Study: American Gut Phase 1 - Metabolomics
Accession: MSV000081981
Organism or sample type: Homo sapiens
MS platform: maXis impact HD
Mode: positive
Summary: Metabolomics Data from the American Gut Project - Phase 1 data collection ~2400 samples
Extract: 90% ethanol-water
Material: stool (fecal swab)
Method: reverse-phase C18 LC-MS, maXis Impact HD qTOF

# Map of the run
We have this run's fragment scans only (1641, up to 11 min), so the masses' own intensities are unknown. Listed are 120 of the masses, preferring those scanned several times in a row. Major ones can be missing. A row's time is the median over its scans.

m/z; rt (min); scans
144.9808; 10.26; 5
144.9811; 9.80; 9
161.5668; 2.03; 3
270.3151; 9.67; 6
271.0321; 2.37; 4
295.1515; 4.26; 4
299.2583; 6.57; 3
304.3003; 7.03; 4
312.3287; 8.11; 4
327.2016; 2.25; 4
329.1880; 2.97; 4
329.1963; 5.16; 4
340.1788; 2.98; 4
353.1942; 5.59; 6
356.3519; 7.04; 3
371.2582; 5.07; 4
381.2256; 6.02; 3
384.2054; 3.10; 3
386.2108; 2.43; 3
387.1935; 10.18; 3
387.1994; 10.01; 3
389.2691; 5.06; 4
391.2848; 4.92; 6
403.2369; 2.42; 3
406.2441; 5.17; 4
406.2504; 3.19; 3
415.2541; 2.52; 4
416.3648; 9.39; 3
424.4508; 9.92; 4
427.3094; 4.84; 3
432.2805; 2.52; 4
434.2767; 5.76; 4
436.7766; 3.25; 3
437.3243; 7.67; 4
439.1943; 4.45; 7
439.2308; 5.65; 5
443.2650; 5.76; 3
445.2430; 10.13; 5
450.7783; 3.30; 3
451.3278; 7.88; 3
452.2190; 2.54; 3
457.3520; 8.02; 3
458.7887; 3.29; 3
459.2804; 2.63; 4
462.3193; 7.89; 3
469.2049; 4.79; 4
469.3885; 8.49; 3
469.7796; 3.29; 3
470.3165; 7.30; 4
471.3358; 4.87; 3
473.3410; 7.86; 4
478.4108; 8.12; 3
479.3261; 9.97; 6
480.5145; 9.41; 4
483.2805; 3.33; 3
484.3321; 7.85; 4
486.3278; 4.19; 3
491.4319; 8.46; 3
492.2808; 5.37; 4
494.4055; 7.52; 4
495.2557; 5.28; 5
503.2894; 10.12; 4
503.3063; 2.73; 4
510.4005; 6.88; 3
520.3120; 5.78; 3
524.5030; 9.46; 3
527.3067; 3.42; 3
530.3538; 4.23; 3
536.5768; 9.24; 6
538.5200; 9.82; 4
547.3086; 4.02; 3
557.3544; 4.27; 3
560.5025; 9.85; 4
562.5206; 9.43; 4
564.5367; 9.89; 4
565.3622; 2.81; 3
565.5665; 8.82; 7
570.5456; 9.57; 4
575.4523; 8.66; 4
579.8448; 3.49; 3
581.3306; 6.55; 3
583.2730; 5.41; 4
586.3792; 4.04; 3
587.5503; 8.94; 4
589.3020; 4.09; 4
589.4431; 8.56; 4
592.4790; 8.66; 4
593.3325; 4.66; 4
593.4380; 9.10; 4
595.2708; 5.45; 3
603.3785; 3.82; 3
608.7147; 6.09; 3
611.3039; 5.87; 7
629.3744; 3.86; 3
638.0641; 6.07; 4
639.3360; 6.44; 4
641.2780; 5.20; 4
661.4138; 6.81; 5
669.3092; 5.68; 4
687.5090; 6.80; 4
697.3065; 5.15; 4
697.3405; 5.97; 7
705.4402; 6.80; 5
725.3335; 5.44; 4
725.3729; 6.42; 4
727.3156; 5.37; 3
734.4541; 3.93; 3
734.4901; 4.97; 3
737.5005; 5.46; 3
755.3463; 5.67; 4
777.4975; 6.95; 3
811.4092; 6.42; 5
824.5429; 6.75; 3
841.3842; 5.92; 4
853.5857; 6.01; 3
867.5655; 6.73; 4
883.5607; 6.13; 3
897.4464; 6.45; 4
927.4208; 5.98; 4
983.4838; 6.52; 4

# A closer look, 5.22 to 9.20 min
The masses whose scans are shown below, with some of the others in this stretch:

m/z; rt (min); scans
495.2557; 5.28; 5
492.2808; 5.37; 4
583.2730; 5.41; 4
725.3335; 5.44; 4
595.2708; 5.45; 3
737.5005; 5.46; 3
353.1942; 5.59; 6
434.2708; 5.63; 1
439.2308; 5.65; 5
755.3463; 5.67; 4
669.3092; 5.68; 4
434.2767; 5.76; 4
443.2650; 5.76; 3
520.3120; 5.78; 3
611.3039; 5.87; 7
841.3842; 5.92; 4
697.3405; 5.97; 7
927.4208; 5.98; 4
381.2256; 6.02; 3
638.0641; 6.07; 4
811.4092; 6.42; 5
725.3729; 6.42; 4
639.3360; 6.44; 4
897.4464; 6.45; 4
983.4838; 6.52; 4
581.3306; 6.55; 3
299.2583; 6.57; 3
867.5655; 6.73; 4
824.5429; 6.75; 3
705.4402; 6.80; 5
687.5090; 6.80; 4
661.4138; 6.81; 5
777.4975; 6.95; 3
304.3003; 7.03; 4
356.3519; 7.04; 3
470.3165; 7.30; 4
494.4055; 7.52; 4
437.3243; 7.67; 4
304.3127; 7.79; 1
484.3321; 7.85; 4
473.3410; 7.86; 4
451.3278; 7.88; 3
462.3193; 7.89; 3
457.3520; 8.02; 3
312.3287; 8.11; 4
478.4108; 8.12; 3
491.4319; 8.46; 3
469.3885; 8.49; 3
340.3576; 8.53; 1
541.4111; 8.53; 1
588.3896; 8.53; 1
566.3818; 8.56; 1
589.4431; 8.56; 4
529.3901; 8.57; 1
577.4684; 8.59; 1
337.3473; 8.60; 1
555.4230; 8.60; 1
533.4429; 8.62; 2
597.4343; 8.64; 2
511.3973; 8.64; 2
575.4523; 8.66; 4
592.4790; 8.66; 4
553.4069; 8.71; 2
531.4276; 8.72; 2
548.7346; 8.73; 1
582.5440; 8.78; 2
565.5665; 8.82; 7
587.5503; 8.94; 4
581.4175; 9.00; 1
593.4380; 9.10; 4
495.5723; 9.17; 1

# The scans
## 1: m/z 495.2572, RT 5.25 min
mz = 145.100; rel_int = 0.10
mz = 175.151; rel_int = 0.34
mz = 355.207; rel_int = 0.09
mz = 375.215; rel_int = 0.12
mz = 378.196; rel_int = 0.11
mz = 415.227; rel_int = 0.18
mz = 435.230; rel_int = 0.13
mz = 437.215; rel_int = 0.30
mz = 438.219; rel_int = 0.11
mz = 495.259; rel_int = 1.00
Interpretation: No confident match or formula.

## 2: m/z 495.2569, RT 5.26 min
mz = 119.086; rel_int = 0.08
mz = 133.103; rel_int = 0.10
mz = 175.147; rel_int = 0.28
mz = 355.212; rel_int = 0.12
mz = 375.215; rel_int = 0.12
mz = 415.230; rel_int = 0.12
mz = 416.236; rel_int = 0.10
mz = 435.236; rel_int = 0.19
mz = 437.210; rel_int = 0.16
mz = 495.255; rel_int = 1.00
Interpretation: Ion formula probably C24H40NaO9+. (p = 0.59).
Peak assignments:
  495.255 C24H40NaO9+ precursor
  355.212 C19H31O6+
  175.147 C13H19+
  119.086 C9H11+

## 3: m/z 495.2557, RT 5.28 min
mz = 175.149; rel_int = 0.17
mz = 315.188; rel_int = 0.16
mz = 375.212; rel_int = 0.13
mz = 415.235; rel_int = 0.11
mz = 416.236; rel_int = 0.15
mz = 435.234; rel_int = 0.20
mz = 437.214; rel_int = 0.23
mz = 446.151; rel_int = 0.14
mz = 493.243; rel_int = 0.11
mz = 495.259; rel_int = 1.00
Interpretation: Ion formula probably C24H40NaO9+. This scan alone may not settle the call.

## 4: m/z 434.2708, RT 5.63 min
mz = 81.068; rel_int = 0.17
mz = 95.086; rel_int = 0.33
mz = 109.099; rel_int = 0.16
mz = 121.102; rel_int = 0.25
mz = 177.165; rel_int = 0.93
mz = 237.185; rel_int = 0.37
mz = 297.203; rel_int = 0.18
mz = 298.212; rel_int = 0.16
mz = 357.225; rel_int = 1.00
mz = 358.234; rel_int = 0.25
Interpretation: By mass alone: 121.102 C9H13+, 95.086 C7H11+.

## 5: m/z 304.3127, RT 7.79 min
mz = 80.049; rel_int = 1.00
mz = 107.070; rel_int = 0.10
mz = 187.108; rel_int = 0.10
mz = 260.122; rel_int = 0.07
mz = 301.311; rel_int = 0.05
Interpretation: By mass alone: 80.049 C5H6N+.

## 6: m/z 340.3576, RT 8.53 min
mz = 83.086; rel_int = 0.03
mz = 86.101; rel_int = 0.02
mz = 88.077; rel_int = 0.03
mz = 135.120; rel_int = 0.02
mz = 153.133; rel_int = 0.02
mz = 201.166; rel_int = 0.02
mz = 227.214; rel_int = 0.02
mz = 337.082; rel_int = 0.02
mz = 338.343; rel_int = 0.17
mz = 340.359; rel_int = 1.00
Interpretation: Ion formula probably C22H46NO+.

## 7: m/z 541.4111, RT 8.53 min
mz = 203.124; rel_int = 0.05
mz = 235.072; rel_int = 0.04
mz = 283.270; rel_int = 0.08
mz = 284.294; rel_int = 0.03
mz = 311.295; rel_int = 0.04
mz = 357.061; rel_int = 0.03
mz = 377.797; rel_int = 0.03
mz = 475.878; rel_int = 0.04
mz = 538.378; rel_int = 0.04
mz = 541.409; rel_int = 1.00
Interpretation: Not annotated.

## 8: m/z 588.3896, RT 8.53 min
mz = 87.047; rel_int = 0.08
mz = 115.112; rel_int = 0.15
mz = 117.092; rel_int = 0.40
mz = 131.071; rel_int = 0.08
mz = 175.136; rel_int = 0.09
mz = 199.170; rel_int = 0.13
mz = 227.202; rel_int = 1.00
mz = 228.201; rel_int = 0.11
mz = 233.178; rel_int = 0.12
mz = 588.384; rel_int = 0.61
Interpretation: By mass alone: 131.071 C6H11O3+, 115.112 C7H15O+.

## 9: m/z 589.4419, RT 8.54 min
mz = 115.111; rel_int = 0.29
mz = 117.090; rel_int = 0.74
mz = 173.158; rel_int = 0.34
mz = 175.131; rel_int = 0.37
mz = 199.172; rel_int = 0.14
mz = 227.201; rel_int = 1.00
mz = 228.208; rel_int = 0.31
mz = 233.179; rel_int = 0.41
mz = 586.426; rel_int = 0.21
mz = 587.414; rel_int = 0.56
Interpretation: Ion formula probably C36H61O6+. This scan alone may not settle the call.

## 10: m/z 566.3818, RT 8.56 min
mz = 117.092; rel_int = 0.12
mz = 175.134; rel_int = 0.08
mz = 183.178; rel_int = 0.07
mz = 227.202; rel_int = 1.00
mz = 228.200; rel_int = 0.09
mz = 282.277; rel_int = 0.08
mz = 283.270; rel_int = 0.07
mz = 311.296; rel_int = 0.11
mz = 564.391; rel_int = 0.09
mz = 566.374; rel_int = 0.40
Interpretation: Ion formula probably C28H57NO8P+.

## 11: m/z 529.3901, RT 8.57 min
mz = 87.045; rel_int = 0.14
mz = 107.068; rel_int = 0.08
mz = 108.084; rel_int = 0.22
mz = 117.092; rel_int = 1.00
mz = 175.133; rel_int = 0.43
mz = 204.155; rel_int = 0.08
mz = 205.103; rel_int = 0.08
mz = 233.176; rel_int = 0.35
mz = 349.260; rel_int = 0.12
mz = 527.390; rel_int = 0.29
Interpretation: Ion formula probably C33H53O5+. This scan alone may not settle the call. (p = 0.78).
Peak assignments:
  175.133 C9H19O3+
  117.092 C6H13O2+
  87.045 C4H7O2+

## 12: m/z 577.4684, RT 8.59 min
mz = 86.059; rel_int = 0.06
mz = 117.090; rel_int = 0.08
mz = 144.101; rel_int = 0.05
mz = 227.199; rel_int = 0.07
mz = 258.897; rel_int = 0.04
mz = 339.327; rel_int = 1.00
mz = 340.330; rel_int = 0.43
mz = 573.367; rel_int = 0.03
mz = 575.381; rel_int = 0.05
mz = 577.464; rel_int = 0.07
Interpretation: Ion formula probably C32H65O8+. This scan alone may not settle the call. (p = 0.78).
Peak assignments:
  577.464 C32H65O8+ precursor
  339.327 C22H43O2+
  227.199 C14H27O2+
  117.090 C6H13O2+

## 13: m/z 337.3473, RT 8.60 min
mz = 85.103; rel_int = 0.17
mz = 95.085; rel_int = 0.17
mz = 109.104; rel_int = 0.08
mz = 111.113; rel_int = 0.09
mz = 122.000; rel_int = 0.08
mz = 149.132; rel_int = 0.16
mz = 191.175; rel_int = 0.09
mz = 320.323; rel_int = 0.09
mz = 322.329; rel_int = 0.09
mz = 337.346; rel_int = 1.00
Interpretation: Ion formula probably C23H45O+. This scan alone may not settle the call.

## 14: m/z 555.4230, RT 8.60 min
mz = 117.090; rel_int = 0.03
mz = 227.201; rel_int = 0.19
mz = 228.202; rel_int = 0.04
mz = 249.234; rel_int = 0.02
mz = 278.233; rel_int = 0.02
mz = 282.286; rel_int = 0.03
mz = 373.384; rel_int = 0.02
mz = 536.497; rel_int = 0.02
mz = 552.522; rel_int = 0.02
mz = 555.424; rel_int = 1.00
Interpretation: Ion formula probably C30H60NaO7+. This scan alone may not settle the call. (p = 0.74).
Peak assignments:
  555.424 C30H60NaO7+ precursor
  373.384 C27H49+
  227.201 C14H27O2+

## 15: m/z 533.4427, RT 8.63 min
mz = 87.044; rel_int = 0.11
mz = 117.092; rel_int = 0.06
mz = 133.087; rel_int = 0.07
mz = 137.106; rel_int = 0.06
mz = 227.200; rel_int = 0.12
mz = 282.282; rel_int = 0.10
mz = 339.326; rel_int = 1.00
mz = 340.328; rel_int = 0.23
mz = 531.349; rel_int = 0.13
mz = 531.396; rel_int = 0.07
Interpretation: Likely formula C30H60O7 ([M+H]+, ion C30H61O7+). This scan alone may not settle the call. (p = 0.88).
Peak assignments:
  339.326 C22H43O2+
  227.200 C14H27O2+
  87.044 C4H7O2+
Chance of each structure for C30H60O7 [M+H]+:
  CCCCCCCCCCCCCCCCCCCC(=O)OCCOCCOCCOCCOCCO (in silico): 0.16
  not listed: 0.84

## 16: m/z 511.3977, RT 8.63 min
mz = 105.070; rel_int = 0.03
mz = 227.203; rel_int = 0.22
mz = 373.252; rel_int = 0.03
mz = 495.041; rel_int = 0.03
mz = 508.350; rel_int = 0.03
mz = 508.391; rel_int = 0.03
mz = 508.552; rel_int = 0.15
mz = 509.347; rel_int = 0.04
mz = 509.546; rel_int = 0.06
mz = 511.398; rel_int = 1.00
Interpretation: Ion formula probably C28H56NaO6+. This scan alone may not settle the call.

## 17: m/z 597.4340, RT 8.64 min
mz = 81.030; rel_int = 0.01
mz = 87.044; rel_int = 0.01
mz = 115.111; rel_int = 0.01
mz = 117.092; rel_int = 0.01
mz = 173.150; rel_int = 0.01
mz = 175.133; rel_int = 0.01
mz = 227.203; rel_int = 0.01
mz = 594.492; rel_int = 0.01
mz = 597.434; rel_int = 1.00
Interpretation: Ion formula probably C32H62NaO8+. This ion alone may not settle the call. (p = 0.70).
Peak assignments:
  597.434 C32H62NaO8+ precursor
  175.133 C9H19O3+
  117.092 C6H13O2+
  115.111 C7H15O+
  87.044 C4H7O2+
  81.030 C3H6NaO+

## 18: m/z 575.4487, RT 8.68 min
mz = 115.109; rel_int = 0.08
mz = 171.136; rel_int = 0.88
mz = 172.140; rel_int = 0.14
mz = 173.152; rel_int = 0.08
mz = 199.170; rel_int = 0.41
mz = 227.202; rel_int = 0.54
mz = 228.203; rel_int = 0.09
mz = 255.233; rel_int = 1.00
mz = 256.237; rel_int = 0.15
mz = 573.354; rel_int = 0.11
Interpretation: Ion formula probably C32H63O8+. This scan alone may not settle the call.

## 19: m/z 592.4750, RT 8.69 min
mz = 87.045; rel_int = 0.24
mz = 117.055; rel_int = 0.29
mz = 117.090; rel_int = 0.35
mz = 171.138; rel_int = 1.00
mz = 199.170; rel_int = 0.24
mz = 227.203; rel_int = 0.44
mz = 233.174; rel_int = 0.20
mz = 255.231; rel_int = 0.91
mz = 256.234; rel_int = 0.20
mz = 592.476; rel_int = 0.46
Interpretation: Ion formula probably C32H66NO8+. This scan alone may not settle the call. (p = 0.76).
Peak assignments:
  592.476 C32H66NO8+ precursor
  255.231 C16H31O2+
  233.174 C12H25O4+
  171.138 C10H19O2+
  117.090 C6H13O2+
  117.055 C5H9O3+

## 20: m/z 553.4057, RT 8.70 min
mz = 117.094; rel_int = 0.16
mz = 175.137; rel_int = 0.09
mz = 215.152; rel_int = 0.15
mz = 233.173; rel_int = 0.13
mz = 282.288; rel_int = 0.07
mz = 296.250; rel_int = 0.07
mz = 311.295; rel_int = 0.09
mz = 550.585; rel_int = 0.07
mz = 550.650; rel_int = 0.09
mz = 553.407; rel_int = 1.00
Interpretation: Ion formula probably C30H58NaO7+. This scan alone may not settle the call.

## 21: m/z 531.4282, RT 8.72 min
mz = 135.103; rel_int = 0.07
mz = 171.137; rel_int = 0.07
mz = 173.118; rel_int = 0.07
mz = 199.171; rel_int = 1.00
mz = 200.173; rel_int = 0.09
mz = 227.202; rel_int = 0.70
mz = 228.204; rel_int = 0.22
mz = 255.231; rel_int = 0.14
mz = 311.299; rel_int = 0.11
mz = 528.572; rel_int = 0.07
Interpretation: Ion formula probably C30H59O7+. This scan alone may not settle the call.

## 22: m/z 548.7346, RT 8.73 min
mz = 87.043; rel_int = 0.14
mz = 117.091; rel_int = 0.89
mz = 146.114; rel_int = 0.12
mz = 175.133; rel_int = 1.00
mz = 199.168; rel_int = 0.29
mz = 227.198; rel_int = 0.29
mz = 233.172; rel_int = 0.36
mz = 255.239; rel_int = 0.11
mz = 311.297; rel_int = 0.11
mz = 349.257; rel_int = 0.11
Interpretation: By mass alone: 87.043 C4H7O2+.

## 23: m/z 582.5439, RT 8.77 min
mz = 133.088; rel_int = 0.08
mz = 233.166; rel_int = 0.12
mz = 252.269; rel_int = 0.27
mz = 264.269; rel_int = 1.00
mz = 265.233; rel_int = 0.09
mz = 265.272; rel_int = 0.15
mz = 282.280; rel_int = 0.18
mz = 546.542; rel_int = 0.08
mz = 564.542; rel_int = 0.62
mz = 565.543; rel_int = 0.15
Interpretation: Probably Cer 36:1;O3, C36H71NO4, as [M+H]+. (p = 0.75).
Peak assignments:
  282.280 C18H36NO+
  264.269 C18H34N+
  252.269 C17H34N+

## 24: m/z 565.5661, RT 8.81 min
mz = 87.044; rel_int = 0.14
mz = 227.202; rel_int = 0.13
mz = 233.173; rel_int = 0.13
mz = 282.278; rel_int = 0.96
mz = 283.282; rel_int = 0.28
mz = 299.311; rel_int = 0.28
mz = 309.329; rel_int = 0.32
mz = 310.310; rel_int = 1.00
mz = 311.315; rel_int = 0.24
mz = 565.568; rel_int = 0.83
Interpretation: Likely formula C36H72N2O2 ([M+H]+, ion C36H73N2O2+). This scan alone may not settle the call. (p = 0.74).
Peak assignments:
  565.568 C36H73N2O2+ precursor
  310.310 C20H40NO+
  282.278 C18H36NO+
  87.044 C4H7O2+
Chance of each structure for C36H72N2O2 [M+H]+:
  N-[2-(hexadecanoylamino)ethyl]octadecanamide, CCCCCCCCCCCCCCCCCC(=O)NCCNC(=O)CCCCCCCCCCCCCCC: 0.15
  N-[4-(hexadecanoylamino)butyl]hexadecanamide, CCCCCCCCCCCCCCCC(=O)NCCCCNC(=O)CCCCCCCCCCCCCCC: 0.06
  not listed: 0.79

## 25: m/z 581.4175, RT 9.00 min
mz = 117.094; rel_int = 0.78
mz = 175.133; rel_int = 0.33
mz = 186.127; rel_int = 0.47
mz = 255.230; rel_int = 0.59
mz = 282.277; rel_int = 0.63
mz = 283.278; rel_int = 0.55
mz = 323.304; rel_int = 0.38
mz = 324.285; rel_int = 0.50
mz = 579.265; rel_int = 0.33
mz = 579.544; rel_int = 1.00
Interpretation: No annotation.

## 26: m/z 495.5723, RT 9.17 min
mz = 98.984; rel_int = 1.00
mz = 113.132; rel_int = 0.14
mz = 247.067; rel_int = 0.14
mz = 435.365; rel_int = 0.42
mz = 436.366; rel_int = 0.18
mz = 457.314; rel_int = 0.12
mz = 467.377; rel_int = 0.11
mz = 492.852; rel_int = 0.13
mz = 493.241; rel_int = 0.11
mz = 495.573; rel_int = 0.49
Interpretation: By mass alone: 113.132 C8H17+.

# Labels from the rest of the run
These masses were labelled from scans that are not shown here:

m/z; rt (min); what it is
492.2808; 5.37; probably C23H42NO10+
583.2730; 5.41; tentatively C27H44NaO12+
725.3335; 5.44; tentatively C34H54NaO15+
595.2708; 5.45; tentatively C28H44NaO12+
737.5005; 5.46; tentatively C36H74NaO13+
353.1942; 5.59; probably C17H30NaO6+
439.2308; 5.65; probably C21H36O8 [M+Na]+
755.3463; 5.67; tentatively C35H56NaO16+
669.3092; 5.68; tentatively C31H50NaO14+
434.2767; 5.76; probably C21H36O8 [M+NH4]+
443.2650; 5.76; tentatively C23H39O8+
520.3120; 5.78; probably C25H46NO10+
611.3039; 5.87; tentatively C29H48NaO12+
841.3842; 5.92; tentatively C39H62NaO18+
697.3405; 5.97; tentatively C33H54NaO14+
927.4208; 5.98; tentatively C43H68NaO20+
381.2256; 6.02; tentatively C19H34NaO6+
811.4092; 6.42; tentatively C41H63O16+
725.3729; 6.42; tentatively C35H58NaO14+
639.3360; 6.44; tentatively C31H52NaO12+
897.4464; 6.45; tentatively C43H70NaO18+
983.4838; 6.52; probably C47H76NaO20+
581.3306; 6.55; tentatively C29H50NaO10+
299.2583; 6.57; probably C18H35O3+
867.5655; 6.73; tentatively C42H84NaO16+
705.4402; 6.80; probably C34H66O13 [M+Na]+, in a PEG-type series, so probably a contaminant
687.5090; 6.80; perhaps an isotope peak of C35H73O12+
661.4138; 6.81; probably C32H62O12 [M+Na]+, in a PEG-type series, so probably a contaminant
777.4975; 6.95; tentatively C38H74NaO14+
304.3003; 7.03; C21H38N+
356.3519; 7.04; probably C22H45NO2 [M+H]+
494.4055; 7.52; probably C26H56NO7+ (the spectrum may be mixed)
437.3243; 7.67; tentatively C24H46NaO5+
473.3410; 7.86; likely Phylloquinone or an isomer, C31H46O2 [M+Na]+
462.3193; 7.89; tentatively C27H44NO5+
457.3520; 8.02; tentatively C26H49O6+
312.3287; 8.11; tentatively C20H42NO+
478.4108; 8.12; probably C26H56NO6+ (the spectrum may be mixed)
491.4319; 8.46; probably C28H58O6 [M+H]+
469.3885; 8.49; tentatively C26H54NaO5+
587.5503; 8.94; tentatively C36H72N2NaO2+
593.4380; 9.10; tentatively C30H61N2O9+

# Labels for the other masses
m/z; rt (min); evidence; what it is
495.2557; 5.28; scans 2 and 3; tentatively C24H40NaO9+
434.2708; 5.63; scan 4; not assigned
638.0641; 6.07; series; probably an ethoxylated polymer, in a series 44.026 Da apart in neutral mass
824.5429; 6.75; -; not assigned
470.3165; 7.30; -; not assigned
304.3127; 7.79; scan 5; not assigned
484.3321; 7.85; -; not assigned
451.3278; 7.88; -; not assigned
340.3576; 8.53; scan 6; tentatively C22H46NO+
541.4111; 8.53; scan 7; not assigned
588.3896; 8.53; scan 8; not assigned
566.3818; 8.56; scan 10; tentatively C28H57NO8P+
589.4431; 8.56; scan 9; tentatively C36H61O6+
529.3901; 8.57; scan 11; tentatively C33H53O5+
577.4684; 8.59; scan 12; tentatively C32H65O8+
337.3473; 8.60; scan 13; tentatively C23H45O+
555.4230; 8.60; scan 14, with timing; probably [M+Na]+ of the molecule that gives 533.4429 (C30H60O7)
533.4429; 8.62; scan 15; probably C30H60O7 [M+H]+
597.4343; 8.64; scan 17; tentatively C32H62NaO8+
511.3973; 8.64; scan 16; tentatively C28H56NaO6+
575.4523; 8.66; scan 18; tentatively C32H63O8+
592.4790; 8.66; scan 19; tentatively C32H66NO8+
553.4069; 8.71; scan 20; tentatively C30H58NaO7+
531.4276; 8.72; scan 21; tentatively C30H59O7+
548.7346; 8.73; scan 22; not assigned
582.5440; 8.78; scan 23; likely Cer 36:1;O3, C36H71NO4 [M+H]+
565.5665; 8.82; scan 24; probably C36H72N2O2 [M+H]+
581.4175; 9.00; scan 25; not assigned
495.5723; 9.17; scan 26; not assigned

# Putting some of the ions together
- At 8.62 min, 2 masses probably come from one molecule, C30H60O7: 533.4429 [M+H]+ and 555.4230 [M+Na]+.